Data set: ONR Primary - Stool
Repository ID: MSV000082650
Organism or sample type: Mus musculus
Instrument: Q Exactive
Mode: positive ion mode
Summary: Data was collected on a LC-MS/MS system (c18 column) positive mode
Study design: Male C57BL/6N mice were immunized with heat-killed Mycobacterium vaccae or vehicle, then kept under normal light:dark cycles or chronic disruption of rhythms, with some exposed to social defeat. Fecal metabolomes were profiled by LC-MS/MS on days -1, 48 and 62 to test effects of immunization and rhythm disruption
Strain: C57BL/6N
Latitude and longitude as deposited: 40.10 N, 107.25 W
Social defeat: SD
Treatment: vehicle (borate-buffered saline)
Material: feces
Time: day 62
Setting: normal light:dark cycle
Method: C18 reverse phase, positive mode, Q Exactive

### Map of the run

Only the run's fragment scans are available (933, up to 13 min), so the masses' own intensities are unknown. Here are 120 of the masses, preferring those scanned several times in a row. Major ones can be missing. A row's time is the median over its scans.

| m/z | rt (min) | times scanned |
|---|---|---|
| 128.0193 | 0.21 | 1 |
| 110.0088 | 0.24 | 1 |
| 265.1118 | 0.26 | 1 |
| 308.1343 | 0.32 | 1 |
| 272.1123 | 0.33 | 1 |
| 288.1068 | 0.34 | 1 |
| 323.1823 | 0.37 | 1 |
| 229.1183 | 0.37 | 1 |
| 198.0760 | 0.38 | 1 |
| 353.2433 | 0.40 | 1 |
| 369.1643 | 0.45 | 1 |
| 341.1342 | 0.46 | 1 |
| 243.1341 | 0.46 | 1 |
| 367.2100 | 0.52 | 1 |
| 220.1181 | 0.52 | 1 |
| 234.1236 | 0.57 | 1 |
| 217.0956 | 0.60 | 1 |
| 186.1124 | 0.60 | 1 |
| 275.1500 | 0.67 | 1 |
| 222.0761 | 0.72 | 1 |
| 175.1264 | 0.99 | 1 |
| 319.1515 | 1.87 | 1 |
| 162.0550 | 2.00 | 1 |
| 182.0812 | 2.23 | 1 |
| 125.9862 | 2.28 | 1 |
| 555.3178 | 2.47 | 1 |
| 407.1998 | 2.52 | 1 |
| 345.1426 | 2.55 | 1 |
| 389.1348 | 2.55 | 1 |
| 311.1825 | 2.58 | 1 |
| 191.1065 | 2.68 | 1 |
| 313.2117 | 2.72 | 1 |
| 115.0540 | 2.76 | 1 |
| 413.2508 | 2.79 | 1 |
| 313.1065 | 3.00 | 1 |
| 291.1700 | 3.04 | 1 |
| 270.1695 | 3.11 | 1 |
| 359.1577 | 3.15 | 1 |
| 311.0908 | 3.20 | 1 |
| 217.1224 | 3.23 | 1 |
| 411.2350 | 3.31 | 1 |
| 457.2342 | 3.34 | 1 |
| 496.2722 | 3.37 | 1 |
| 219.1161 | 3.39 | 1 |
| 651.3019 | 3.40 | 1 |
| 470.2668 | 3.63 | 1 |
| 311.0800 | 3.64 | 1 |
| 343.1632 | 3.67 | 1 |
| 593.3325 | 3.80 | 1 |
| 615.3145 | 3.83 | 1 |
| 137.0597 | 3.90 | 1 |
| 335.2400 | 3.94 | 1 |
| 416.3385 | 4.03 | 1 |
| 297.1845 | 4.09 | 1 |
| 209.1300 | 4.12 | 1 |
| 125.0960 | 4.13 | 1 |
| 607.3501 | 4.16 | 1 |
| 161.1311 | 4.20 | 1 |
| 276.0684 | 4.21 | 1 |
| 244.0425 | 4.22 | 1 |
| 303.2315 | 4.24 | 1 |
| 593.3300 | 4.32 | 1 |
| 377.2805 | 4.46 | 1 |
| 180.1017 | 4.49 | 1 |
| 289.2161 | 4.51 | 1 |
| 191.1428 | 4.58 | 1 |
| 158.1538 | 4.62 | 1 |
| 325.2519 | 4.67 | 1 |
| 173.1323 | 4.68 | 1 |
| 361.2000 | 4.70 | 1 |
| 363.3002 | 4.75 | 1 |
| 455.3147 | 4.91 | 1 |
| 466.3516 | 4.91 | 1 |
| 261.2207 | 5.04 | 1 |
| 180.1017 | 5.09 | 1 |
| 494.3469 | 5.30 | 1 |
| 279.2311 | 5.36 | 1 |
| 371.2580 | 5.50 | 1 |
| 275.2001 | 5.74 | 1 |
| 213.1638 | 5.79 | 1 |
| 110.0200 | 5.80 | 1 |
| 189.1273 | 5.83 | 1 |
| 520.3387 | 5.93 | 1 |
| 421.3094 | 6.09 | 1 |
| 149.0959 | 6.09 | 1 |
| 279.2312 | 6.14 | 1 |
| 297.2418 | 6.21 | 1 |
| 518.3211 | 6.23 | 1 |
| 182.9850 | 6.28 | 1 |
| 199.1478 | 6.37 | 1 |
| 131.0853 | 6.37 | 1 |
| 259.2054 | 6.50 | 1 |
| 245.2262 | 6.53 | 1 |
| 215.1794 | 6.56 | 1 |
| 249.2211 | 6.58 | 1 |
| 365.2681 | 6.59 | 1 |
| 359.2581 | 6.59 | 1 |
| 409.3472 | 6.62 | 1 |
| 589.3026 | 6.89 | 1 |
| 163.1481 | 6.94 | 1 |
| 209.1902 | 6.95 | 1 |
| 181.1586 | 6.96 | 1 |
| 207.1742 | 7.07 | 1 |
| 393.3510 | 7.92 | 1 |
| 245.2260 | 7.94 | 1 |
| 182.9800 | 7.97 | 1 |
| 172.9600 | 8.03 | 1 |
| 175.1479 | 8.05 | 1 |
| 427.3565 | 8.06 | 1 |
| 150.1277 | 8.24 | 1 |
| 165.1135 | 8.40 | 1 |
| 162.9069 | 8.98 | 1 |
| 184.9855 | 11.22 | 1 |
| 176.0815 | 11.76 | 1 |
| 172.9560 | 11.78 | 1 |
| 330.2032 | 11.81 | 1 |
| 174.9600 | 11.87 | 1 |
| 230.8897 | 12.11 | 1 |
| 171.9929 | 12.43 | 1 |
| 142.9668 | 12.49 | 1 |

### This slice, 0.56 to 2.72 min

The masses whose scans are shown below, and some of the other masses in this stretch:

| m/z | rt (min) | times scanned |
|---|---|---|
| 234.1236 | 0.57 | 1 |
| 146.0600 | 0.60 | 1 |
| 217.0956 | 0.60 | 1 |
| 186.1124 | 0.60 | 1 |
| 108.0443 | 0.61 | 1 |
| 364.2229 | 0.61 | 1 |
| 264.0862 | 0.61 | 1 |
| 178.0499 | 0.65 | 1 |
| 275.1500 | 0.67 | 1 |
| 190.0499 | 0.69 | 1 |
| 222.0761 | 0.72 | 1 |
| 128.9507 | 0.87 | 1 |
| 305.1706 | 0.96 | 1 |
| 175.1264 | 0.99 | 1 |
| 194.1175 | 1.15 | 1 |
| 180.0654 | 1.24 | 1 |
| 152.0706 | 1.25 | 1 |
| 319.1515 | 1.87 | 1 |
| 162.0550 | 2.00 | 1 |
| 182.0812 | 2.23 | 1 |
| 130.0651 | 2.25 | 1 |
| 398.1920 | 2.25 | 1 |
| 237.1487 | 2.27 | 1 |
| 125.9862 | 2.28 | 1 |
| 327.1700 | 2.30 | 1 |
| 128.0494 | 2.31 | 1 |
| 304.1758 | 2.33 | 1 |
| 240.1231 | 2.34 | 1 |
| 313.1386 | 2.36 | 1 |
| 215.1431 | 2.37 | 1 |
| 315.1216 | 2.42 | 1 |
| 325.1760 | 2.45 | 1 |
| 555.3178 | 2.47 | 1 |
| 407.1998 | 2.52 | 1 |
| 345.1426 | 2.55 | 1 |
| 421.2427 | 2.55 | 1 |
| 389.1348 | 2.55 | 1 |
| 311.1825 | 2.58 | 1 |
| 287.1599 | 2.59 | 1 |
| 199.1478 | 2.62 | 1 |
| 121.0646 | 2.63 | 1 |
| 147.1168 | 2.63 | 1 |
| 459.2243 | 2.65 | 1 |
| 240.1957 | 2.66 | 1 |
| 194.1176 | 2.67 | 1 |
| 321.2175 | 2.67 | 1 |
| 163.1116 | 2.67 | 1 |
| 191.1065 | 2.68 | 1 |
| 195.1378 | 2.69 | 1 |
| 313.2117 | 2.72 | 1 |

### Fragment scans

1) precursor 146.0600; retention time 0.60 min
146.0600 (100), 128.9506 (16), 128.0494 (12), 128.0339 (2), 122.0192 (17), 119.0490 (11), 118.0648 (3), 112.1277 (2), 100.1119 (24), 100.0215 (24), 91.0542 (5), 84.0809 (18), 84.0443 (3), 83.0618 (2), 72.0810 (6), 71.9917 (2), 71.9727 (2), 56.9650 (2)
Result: Ion formula C9H8NO+; adduct and structure open.

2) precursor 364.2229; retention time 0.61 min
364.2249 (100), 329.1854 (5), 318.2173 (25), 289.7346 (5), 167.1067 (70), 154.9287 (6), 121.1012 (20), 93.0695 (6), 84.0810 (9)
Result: Tentative composition C19H30N3O4+. This scan alone may not settle the call. (p = 0.80)

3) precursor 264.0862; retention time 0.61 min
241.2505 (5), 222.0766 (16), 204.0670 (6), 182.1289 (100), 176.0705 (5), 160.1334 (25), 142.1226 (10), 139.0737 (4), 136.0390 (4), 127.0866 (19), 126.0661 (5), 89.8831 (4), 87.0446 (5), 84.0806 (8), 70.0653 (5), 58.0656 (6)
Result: Mass differences fit C2H2O to 222.0766. By mass alone: 127.0866 C6H11N2O+, 126.0661 C5H8N3O+, 84.0806 C5H10N+, 70.0653 C4H8N+, 58.0656 C3H8N+.

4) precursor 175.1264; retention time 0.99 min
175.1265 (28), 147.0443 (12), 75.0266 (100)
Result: Likely formula C8H18N2S ([M+H]+, ion C8H19N2S+). (p = 0.79)

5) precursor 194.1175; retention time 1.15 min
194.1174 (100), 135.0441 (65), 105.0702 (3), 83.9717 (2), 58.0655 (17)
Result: Likely formula C11H15NO2 ([M+H]+, ion C11H16NO2+). (p = 0.92).
Candidates for C11H15NO2 [M+H]+, with the chance of each:
12% pentyl pyridine-4-carboxylate, CCCCCOC(=O)c1ccncc1
88% something else

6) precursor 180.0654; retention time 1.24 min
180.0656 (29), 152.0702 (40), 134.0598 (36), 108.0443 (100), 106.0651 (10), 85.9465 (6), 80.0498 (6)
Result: Ion formula C9H10NO3+; adduct and structure open. (p = 1.00).
Candidates, with the chance of each:
17% 2-[2-formyl-5-(hydroxymethyl)pyrrol-1-yl]propanoic acid, CC(C(=O)O)n1c(C=O)ccc1CO as [M+H-H2O]+ (in silico)
4% CC1C(=O)OCc2ccc(C=O)n21 as [M+H]+
79% something else

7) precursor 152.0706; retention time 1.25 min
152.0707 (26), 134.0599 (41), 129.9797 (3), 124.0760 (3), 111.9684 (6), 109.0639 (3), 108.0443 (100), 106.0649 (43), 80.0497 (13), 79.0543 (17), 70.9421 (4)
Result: Ion formula C8H10NO2+; adduct and structure open. May be an in-source fragment. (p = 1.00)

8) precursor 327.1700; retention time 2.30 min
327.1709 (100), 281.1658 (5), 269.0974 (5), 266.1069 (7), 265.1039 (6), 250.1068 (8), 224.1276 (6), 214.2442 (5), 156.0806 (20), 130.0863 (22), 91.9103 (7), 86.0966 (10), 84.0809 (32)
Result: Likely formula C19H22N2O3 ([M+H]+, ion C19H23N2O3+). (p = 0.80).
Candidates for C19H22N2O3 [M+H]+, with the chance of each:
10% CC1(C(=O)O)CCCN1C(=O)CCc1ccc(-c2ccccc2)[nH]1
6% O=C(O)C1CCCCN1C(=O)CCc1ccc(-c2ccccc2)[nH]1
3% CC1(C(=O)O)CCN(C(=O)CCc2ccc(-c3ccccc3)[nH]2)C1
81% something else

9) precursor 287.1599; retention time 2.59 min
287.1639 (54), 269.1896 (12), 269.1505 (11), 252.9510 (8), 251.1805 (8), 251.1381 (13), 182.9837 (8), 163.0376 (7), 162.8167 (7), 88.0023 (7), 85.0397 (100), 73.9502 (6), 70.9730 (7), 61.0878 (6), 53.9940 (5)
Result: Ranked ion formulas (unconfirmed): C13H23N2O5+, score 0.86. The first would be C13H22N2O5 as [M+H]+. Mass differences fit H2O to 269.1505, 2 H2O to 251.1381. By mass alone: 85.0397 C3H5N2O+.

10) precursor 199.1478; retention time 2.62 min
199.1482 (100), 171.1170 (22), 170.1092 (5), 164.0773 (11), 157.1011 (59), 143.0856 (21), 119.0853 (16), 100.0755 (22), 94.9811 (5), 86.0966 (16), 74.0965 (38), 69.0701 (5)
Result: Mass differences fit C2H4 to 171.1170, C3H6 to 157.1011, C4H8 to 143.0856. By mass alone: 171.1170 C13H15+, 157.1011 C12H13+, 143.0856 C11H11+, 119.0853 C9H11+, 69.0701 C5H9+.

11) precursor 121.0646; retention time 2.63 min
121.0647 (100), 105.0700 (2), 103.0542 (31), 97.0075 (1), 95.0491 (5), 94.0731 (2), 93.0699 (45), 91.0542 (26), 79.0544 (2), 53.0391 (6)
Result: Ion formula C8H9O+; adduct and structure open. (p = 1.00)

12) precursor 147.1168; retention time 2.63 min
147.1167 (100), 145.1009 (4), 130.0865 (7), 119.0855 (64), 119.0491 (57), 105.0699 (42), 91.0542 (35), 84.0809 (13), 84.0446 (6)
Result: Mass differences fit C2H4 to 119.0855, C3H6 to 105.0699, C4H8 to 91.0542. By mass alone: 145.1009 C11H13+, 119.0855 C9H11+, 105.0699 C8H9+, 91.0542 C7H7+. Possible markers: 91.0542 (benzyl or tropylium).

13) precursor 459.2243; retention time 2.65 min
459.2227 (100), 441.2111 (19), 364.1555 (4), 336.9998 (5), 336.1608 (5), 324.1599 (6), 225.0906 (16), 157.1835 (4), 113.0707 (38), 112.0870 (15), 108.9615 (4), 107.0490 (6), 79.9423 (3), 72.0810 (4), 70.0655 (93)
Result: Ranked ion formulas (unconfirmed): C23H31N4O6+, score 0.31. By mass alone: 113.0707 C5H9N2O+, 112.0870 C5H10N3+, 107.0490 C7H7O+, 70.0655 C4H8N+. Possible markers: 70.0655 (proline immonium).

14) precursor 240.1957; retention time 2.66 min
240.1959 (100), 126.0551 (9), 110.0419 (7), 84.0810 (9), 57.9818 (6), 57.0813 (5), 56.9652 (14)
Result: Tentative composition C14H26NO2+. This scan alone may not settle the call.

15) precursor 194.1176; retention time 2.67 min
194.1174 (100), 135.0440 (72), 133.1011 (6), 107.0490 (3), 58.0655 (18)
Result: [M]+ of C11H16NO2; best candidate, uncertain: (4-carboxyphenyl)methyl-trimethylazanium, C[N+](C)(C)Cc1ccc(C(=O)O)cc1. (p = 0.57).
Candidates for C11H16NO2 [M]+, with the chance of each:
57% (4-carboxyphenyl)methyl-trimethylazanium, C[N+](C)(C)Cc1ccc(C(=O)O)cc1
6% (3-carboxyphenyl)methyl-trimethylazanium, C[N+](C)(C)Cc1cccc(C(=O)O)c1
37% something else

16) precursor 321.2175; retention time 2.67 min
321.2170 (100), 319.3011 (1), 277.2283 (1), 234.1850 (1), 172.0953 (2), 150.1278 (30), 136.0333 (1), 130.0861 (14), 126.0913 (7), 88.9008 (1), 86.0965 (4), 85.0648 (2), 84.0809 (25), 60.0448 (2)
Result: Ranked ion formulas (unconfirmed): C18H29N2O3+, score 0.74. The first would be C18H28N2O3 as [M+H]+. By mass alone: 150.1278 C10H16N+, 130.0861 C6H12NO2+, 126.0913 C7H12NO+, 86.0965 C5H12N+, 84.0809 C5H10N+. Possible markers: 84.0809 (lysine or pipecolate immonium).

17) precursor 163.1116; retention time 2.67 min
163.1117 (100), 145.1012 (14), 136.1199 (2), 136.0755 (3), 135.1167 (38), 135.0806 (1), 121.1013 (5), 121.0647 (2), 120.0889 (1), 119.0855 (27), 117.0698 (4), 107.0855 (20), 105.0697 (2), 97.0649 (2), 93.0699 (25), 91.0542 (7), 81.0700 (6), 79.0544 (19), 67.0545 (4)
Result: Ion formula C11H15O+; adduct and structure open. (p = 1.00)

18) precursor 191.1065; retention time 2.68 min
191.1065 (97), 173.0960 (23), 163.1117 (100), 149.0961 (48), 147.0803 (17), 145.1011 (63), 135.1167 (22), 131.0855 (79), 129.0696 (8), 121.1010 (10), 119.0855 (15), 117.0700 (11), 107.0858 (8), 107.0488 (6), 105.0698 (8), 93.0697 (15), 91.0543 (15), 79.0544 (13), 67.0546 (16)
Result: Ion formula C12H15O2+; adduct and structure open. (p = 1.00)

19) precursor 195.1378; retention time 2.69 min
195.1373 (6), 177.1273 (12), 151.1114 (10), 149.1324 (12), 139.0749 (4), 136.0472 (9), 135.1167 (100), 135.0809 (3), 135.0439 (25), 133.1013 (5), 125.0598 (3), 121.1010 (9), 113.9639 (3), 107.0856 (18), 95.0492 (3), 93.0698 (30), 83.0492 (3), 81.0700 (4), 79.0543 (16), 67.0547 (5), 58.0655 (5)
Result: Ion formula C12H19O2+; adduct and structure open. (p = 1.00)

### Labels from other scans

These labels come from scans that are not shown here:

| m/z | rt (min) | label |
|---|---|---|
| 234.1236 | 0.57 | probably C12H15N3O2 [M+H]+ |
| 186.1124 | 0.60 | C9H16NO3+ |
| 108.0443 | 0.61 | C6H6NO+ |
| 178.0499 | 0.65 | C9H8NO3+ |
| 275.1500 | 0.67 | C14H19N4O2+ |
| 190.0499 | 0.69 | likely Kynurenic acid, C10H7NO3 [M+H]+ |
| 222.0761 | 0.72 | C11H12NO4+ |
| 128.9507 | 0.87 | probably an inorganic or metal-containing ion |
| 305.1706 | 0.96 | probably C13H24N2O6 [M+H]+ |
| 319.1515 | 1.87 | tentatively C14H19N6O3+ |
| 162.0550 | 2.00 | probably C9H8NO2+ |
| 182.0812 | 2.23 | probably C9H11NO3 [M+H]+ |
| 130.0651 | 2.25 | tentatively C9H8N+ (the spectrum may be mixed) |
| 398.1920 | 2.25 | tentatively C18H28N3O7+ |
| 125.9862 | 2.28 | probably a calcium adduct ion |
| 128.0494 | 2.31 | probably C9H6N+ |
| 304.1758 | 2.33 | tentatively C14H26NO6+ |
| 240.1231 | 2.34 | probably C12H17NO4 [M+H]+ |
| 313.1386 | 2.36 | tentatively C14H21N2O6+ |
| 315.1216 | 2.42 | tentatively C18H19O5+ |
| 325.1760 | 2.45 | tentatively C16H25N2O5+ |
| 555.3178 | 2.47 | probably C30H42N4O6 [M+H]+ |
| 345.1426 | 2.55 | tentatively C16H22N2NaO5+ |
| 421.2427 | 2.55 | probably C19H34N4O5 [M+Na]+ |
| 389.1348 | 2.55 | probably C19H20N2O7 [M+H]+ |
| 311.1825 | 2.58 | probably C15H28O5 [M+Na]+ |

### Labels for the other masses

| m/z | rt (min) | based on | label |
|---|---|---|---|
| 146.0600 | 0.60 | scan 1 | probably C9H8NO+ |
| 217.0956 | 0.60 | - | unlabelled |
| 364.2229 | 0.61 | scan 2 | tentatively C19H30N3O4+ |
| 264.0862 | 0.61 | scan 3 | unlabelled |
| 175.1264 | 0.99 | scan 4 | probably C8H18N2S [M+H]+ |
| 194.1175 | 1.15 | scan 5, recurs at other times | probably C11H15NO2 [M+H]+ (perhaps background, or a peak's tail) |
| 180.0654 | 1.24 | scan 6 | C9H10NO3+ |
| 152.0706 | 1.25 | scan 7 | C8H10NO2+ |
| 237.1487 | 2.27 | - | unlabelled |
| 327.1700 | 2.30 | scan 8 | probably C19H22N2O3 [M+H]+ |
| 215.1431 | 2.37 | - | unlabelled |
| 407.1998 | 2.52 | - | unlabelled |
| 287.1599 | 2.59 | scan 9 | unlabelled |
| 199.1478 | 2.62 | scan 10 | unlabelled |
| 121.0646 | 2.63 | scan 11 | C8H9O+ |
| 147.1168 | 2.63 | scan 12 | unlabelled |
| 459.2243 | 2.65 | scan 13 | unlabelled |
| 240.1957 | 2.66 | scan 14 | tentatively C14H26NO2+ |
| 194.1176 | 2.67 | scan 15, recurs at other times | tentatively (4-carboxyphenyl)methyl-trimethylazanium, C11H16NO2 [M]+, usually a lab contaminant (perhaps background, or a peak's tail) |
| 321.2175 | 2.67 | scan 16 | unlabelled |
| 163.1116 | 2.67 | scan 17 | C11H15O+ |
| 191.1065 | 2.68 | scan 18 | C12H15O2+ |
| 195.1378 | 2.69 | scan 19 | C12H19O2+ |
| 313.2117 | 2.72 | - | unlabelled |